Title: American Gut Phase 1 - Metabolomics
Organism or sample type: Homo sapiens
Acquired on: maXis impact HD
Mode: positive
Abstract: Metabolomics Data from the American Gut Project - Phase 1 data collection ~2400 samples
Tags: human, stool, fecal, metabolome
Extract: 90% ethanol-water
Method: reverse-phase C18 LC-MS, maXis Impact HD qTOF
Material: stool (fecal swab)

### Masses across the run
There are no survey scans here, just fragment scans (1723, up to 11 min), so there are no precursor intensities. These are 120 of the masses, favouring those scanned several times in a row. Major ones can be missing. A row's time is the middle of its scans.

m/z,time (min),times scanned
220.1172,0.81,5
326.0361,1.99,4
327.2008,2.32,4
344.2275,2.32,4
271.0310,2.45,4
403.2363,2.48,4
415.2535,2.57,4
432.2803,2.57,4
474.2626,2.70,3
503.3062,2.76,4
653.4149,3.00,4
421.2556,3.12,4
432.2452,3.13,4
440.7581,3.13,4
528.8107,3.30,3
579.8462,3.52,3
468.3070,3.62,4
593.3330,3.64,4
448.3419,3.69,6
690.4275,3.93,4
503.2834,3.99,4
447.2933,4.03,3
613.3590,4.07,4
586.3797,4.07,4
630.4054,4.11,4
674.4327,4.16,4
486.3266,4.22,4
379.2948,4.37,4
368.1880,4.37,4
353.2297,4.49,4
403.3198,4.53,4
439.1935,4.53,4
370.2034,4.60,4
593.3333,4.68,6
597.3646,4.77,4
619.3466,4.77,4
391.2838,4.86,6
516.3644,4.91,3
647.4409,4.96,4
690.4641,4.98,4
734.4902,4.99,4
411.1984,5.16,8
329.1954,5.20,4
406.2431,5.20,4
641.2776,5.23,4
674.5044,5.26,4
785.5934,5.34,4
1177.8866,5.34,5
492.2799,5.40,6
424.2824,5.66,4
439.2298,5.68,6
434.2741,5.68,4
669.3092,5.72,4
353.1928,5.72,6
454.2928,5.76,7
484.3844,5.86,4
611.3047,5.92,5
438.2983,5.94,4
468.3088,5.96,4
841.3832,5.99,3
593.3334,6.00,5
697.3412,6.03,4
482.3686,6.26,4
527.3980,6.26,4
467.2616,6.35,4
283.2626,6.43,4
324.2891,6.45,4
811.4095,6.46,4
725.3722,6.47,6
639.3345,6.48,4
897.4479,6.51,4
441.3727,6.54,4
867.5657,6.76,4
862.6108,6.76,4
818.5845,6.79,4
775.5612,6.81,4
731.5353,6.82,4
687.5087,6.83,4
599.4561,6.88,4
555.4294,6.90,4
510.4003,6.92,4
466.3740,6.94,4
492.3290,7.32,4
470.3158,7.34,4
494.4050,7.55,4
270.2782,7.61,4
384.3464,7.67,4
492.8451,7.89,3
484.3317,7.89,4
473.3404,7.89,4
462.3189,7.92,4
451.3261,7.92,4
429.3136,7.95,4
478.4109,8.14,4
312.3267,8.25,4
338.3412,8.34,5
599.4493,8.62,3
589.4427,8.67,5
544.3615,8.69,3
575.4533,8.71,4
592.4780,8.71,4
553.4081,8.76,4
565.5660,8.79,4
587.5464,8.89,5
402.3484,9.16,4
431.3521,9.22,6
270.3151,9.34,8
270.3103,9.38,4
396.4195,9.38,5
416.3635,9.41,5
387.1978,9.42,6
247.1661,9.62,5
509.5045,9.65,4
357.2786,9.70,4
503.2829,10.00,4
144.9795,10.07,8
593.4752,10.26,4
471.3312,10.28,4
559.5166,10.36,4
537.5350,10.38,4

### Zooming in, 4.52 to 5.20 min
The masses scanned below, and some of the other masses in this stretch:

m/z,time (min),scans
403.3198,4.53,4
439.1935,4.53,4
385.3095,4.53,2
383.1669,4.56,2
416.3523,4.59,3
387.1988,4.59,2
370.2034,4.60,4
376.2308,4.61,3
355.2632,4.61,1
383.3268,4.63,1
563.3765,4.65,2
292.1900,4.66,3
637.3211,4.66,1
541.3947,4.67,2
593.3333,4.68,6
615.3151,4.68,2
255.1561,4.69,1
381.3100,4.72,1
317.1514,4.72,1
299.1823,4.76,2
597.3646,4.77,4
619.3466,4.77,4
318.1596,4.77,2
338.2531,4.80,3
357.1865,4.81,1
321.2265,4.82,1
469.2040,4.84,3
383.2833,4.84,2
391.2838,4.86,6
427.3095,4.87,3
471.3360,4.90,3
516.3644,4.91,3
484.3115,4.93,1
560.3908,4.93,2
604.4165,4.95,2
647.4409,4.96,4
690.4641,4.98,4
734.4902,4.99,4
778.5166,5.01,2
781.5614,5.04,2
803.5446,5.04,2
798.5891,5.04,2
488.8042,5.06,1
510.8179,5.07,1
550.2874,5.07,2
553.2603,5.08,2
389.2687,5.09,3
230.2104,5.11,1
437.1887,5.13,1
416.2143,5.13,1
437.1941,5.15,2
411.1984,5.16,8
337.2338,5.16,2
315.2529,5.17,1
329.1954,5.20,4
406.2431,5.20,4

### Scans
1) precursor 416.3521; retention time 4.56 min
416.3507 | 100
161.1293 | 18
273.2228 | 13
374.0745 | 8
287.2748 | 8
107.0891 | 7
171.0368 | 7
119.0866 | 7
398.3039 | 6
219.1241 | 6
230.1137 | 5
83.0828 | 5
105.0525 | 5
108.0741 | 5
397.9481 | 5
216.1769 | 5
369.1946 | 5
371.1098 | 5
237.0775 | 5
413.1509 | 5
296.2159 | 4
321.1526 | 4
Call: Best ion formula, uncertain: C27H46NO2+.

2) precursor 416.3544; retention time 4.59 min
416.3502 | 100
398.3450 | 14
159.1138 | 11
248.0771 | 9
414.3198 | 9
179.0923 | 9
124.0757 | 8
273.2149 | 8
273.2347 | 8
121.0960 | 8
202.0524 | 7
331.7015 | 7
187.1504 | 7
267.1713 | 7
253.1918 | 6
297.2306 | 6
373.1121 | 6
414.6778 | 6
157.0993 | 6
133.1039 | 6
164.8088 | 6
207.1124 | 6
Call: Best ion formula, uncertain: C27H46NO2+. This scan alone may not settle the call.

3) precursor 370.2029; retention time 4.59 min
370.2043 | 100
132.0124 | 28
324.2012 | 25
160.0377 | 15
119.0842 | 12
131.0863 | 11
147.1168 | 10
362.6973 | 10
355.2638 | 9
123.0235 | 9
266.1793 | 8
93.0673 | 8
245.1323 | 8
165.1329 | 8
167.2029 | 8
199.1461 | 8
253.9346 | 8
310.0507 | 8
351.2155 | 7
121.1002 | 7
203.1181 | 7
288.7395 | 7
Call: Best ion formula, uncertain: C19H32NO4S+. This scan alone may not settle the call.

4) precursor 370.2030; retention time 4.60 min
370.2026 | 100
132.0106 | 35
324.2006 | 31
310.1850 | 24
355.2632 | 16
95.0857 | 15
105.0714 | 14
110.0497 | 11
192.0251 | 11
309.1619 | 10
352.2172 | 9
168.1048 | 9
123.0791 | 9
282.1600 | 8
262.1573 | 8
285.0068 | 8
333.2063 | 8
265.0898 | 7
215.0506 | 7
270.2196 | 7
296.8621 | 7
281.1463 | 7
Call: Best ion formula, uncertain: C19H32NO4S+. This scan alone may not settle the call.

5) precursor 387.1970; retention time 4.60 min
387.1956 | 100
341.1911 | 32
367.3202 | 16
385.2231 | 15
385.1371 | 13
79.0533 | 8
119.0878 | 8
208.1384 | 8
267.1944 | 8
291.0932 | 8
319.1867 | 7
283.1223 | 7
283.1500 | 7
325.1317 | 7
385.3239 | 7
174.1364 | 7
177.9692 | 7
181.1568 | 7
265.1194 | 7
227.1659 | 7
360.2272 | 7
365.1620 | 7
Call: Precursor loses CH2O2 to 341.1911. Small ions: 79.0533 C6H7+.

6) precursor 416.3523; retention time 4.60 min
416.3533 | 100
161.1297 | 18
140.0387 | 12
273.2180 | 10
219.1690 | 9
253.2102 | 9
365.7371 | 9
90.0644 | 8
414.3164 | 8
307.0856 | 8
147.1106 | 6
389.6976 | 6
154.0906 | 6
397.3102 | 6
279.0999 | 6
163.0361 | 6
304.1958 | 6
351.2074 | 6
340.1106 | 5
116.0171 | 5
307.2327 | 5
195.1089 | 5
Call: Best ion formula, uncertain: C27H46NO2+.

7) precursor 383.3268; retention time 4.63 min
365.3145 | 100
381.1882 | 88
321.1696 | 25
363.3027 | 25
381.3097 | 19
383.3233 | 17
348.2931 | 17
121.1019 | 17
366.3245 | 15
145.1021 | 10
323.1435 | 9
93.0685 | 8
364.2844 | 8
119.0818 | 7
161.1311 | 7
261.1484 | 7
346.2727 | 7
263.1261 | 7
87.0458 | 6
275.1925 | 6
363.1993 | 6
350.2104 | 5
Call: Precursor loses H2O to 365.3145. Small ions: 121.1019 C9H13+.

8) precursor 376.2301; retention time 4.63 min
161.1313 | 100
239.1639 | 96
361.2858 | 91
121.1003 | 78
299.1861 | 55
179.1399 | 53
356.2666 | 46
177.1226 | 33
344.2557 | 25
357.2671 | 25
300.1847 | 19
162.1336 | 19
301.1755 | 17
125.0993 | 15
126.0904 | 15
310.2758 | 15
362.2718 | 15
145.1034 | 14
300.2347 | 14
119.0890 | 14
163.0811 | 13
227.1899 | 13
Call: Small ions: 161.1313 C12H17+, 121.1003 C9H13+.

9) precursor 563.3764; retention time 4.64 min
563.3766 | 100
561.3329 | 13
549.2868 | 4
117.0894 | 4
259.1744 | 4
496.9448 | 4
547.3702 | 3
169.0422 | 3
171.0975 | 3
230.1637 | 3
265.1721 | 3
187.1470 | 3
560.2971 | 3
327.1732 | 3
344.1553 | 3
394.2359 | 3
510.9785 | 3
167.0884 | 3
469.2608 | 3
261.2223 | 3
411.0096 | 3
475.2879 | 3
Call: Best ion formula, uncertain: C27H56NaO10+. Another ion of the same compound would help confirm this.

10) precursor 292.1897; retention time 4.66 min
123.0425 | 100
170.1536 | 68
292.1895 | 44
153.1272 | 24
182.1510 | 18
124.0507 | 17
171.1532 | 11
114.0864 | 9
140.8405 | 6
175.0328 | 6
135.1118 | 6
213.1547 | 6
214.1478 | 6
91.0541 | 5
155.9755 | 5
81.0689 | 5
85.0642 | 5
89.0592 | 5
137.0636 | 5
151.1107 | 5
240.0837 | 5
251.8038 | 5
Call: Best ion formula, uncertain: C17H26NO3+. This scan alone may not settle the call.

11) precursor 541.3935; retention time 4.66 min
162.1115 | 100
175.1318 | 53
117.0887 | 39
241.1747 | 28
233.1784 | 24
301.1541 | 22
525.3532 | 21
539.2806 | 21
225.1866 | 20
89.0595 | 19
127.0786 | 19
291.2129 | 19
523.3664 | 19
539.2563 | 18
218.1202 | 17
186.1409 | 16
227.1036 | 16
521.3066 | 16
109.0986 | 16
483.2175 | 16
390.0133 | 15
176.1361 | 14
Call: Best ion formula, uncertain: C27H57O10+. This scan alone may not settle the call. Some main peaks are unassigned, so the spectrum may be mixed.

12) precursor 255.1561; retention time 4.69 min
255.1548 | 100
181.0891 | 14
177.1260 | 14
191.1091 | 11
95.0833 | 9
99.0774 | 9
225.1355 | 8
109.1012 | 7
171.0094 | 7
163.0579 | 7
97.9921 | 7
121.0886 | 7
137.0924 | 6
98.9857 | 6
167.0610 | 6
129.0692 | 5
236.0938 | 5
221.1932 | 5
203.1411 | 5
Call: Best ion formula, uncertain: C12H24NaO4+. This scan alone may not settle the call.

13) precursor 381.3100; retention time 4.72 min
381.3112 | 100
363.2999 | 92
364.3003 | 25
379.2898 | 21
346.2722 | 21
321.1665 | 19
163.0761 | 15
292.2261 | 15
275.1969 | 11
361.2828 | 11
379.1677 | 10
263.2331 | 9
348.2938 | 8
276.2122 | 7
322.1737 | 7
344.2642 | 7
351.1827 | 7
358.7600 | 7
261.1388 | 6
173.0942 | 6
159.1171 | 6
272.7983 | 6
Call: Best ion formula, uncertain: C22H41N2O3+.
Annotated peaks:
159.1171 C12H15+
263.2331 C13H31N2O3+
292.2261 C18H30NO2+ (C4H11NO lost)
346.2722 C22H36NO2+ (H2O + NH3 lost)
363.2999 C22H39N2O2+ (H2O lost)
381.3112 C22H41N2O3+ (precursor)

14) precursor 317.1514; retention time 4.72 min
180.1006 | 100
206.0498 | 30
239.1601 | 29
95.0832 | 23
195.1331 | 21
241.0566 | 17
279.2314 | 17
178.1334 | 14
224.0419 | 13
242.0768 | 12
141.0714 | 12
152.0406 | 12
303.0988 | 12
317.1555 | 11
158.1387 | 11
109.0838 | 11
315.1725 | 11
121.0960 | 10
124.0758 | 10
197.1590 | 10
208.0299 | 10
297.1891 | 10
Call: Small ions: 124.0758 C7H10NO+, 121.0960 C4H13N2O2+.

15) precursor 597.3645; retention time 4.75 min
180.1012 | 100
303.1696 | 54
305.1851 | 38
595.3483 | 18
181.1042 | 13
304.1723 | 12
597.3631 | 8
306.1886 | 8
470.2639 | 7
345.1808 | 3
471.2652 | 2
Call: [M+H]+ of C33H48N4O6; best candidate, uncertain: Stercobilinogen, CCC1C(=O)NC(Cc2[nH]c(Cc3[nH]c(CC4NC(=O)C(C)C4CC)c(C)c3CCC(=O)O)c(CCC(=O)O)c2C)C1C. Likely class: Tetrapyrroles and derivatives.
Candidates for C33H48N4O6 [M+H]+, with the chance of each:
Stercobilinogen, CCC1C(=O)NC(Cc2[nH]c(Cc3[nH]c(CC4NC(=O)C(C)C4CC)c(C)c3CCC(=O)O)c(CCC(=O)O)c2C)C1C, p=55%
other, p=45%
Annotated peaks:
180.1012 C10H14NO2+
303.1696 C17H23N2O3+
305.1851 C17H25N2O3+
470.2639 C26H36N3O5+
597.3631 C33H49N4O6+ (precursor)

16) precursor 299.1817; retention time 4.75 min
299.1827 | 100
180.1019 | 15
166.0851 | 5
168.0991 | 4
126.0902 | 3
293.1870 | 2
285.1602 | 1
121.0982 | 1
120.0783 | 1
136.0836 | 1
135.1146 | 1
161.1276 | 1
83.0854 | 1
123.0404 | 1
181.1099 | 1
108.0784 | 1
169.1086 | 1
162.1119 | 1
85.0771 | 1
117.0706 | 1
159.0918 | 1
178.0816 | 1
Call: Best ion formula, uncertain: C14H28NaO5+. Another ion of the same compound would help confirm this.

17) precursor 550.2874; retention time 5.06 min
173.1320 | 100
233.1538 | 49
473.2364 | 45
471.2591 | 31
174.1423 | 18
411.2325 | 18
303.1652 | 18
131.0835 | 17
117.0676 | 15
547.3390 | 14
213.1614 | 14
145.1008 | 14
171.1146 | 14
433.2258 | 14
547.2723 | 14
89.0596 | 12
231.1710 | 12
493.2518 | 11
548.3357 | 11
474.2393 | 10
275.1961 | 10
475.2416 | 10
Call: Best ion formula, uncertain: C25H44NO12+.
Annotated peaks:
89.0596 C4H9O2+
145.1008 C11H13+
173.1320 C13H17+
233.1538 C15H21O2+
433.2258 C17H37O12+
471.2591 C24H39O9+ (CH5NO3 lost)
473.2364 C23H37O10+ (C2H7NO2 lost)
493.2518 C22H39NO11+•

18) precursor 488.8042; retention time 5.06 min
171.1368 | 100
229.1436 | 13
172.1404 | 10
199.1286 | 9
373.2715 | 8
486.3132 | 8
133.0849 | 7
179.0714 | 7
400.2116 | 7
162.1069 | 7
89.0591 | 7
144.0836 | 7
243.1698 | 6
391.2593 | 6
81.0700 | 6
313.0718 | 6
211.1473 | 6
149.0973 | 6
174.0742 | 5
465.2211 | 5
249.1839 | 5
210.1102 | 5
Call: Small ions: 89.0591 C4H9O2+, 81.0700 C6H9+.

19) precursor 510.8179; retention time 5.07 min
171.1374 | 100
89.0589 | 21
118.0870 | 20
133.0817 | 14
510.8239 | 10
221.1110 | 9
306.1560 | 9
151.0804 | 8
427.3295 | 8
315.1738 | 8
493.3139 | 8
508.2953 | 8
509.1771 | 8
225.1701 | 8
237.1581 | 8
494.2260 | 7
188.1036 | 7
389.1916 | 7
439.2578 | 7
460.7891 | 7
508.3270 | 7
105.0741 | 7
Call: Small ions: 118.0870 C5H12NO2+, 89.0589 C4H9O2+. Often a marker: 89.0589 (polyethylene glycol unit); isomers are possible.

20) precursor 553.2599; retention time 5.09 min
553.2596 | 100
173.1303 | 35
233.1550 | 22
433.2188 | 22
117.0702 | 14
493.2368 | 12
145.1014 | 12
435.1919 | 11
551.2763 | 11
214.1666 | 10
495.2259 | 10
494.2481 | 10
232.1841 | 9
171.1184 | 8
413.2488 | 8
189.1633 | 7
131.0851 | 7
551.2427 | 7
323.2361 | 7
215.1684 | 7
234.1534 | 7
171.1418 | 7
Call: The ion is C26H42NaO11+. This scan alone may not settle the call.

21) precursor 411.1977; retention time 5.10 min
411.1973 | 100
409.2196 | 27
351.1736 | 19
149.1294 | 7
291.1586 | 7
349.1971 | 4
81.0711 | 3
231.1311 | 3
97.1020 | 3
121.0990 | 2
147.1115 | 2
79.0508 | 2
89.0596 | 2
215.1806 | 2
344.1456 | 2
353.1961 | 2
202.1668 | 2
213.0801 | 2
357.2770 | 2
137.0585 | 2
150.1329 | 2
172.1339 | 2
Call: The ion is C19H32NaO8+. This scan alone may not settle the call.

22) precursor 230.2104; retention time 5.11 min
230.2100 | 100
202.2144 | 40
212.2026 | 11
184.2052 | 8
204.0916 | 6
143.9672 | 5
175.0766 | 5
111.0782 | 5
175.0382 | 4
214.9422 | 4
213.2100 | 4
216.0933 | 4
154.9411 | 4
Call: The ion is C13H28NO2+. This scan alone may not settle the call.

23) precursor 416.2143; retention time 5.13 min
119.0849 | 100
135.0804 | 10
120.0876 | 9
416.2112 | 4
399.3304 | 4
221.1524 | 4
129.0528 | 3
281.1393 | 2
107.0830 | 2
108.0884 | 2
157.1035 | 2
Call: Small ions: 135.0804 C9H11O+, 119.0849 C9H11+.

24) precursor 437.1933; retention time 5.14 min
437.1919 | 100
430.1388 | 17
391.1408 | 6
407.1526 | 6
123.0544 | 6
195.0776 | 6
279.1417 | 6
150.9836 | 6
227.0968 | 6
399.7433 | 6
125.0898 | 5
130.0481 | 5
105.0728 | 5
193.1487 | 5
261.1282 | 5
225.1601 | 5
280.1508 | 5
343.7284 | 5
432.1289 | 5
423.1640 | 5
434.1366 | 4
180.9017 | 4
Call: Best ion formula, uncertain: C24H30NaO6+. This scan alone may not settle the call.

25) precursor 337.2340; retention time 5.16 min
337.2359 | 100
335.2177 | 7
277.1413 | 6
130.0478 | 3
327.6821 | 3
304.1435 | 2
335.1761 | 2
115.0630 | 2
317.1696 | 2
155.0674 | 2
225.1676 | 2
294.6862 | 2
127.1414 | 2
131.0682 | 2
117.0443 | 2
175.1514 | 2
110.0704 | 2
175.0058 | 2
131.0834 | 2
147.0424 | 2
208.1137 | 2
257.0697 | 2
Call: Best ion formula, uncertain: C18H34NaO4+. This scan alone may not settle the call.

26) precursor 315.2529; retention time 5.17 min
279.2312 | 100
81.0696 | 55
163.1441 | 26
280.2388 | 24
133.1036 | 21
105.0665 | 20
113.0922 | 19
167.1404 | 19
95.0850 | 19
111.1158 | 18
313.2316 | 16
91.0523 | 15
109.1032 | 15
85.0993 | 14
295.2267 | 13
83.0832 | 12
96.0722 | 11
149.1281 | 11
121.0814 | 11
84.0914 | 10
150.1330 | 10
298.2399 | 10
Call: The ion is C18H35O4+. Some main peaks are unassigned, so the spectrum may be mixed.

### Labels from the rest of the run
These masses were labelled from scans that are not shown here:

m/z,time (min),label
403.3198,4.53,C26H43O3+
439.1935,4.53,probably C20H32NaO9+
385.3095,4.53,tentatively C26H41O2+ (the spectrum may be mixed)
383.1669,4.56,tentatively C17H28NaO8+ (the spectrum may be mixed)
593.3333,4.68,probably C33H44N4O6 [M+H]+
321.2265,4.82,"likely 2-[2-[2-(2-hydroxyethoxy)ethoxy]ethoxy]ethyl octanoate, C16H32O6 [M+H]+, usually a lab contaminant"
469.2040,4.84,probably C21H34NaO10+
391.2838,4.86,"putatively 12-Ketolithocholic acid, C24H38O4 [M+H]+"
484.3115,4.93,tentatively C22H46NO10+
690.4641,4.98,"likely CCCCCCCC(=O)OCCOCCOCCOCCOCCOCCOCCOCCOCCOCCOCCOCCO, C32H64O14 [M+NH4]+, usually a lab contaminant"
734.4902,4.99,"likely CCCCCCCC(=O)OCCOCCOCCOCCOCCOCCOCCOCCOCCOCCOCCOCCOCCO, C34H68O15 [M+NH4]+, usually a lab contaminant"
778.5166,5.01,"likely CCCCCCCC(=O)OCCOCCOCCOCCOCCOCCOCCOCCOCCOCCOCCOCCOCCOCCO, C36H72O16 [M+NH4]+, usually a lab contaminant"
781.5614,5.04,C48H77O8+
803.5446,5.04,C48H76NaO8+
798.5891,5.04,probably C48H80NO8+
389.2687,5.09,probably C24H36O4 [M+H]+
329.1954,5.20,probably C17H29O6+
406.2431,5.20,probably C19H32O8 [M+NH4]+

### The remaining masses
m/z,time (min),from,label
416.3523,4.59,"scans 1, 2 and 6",tentatively C27H46NO2+
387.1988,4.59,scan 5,unassigned
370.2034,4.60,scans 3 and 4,tentatively C19H32NO4S+
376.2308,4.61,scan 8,unassigned
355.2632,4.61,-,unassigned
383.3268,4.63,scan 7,unassigned
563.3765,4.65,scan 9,tentatively C27H56NaO10+
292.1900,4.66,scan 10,tentatively C17H26NO3+
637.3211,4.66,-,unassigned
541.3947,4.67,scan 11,tentatively C27H57O10+ (the spectrum may be mixed)
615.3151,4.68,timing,probably [M+Na]+ of the molecule that gives 593.3333 (C33H44N4O6)
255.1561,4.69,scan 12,tentatively C12H24NaO4+
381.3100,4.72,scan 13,tentatively C22H41N2O3+
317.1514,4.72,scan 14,unassigned
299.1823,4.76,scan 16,tentatively C14H28NaO5+
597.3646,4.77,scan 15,"tentatively Stercobilinogen, C33H48N4O6 [M+H]+"
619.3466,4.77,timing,probably [M+Na]+ of the molecule that gives 597.3646 (tentatively Stercobilinogen)
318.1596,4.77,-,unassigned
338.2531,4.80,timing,"probably [M+NH4]+ of the molecule that gives 321.2265 (C16H32O6), usually a lab contaminant"
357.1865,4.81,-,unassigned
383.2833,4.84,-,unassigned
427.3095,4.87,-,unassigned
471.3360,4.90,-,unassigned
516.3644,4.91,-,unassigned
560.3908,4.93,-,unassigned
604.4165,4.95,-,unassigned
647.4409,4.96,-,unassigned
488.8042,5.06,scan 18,unassigned
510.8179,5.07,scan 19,unassigned
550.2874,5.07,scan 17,tentatively C25H44NO12+
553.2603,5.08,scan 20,probably C26H42NaO11+
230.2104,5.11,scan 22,probably C13H28NO2+
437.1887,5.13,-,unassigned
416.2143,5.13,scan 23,unassigned
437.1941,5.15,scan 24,tentatively C24H30NaO6+
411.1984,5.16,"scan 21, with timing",probably [M+Na]+ of the molecule that gives 406.2431 (C19H32O8)
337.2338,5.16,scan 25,tentatively C18H34NaO4+
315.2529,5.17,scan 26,probably C18H35O4+ (the spectrum may be mixed)

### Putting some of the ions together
- At 4.68 min, 2 masses probably come from one molecule, C33H44N4O6: 593.3333 [M+H]+ and 615.3151 [M+Na]+.
- At 4.77 min, 2 masses probably come from one molecule, tentatively Stercobilinogen (C33H48N4O6): 597.3646 [M+H]+ and 619.3466 [M+Na]+.
- At 4.82 min, 2 masses probably come from one molecule, likely 2-[2-[2-(2-hydroxyethoxy)ethoxy]ethoxy]ethyl octanoate (C16H32O6), usually a lab contaminant: 321.2265 [M+H]+ and 338.2531 [M+NH4]+.
- At 5.20 min, 2 masses probably come from one molecule, C19H32O8: 406.2431 [M+NH4]+ and 411.1984 [M+Na]+.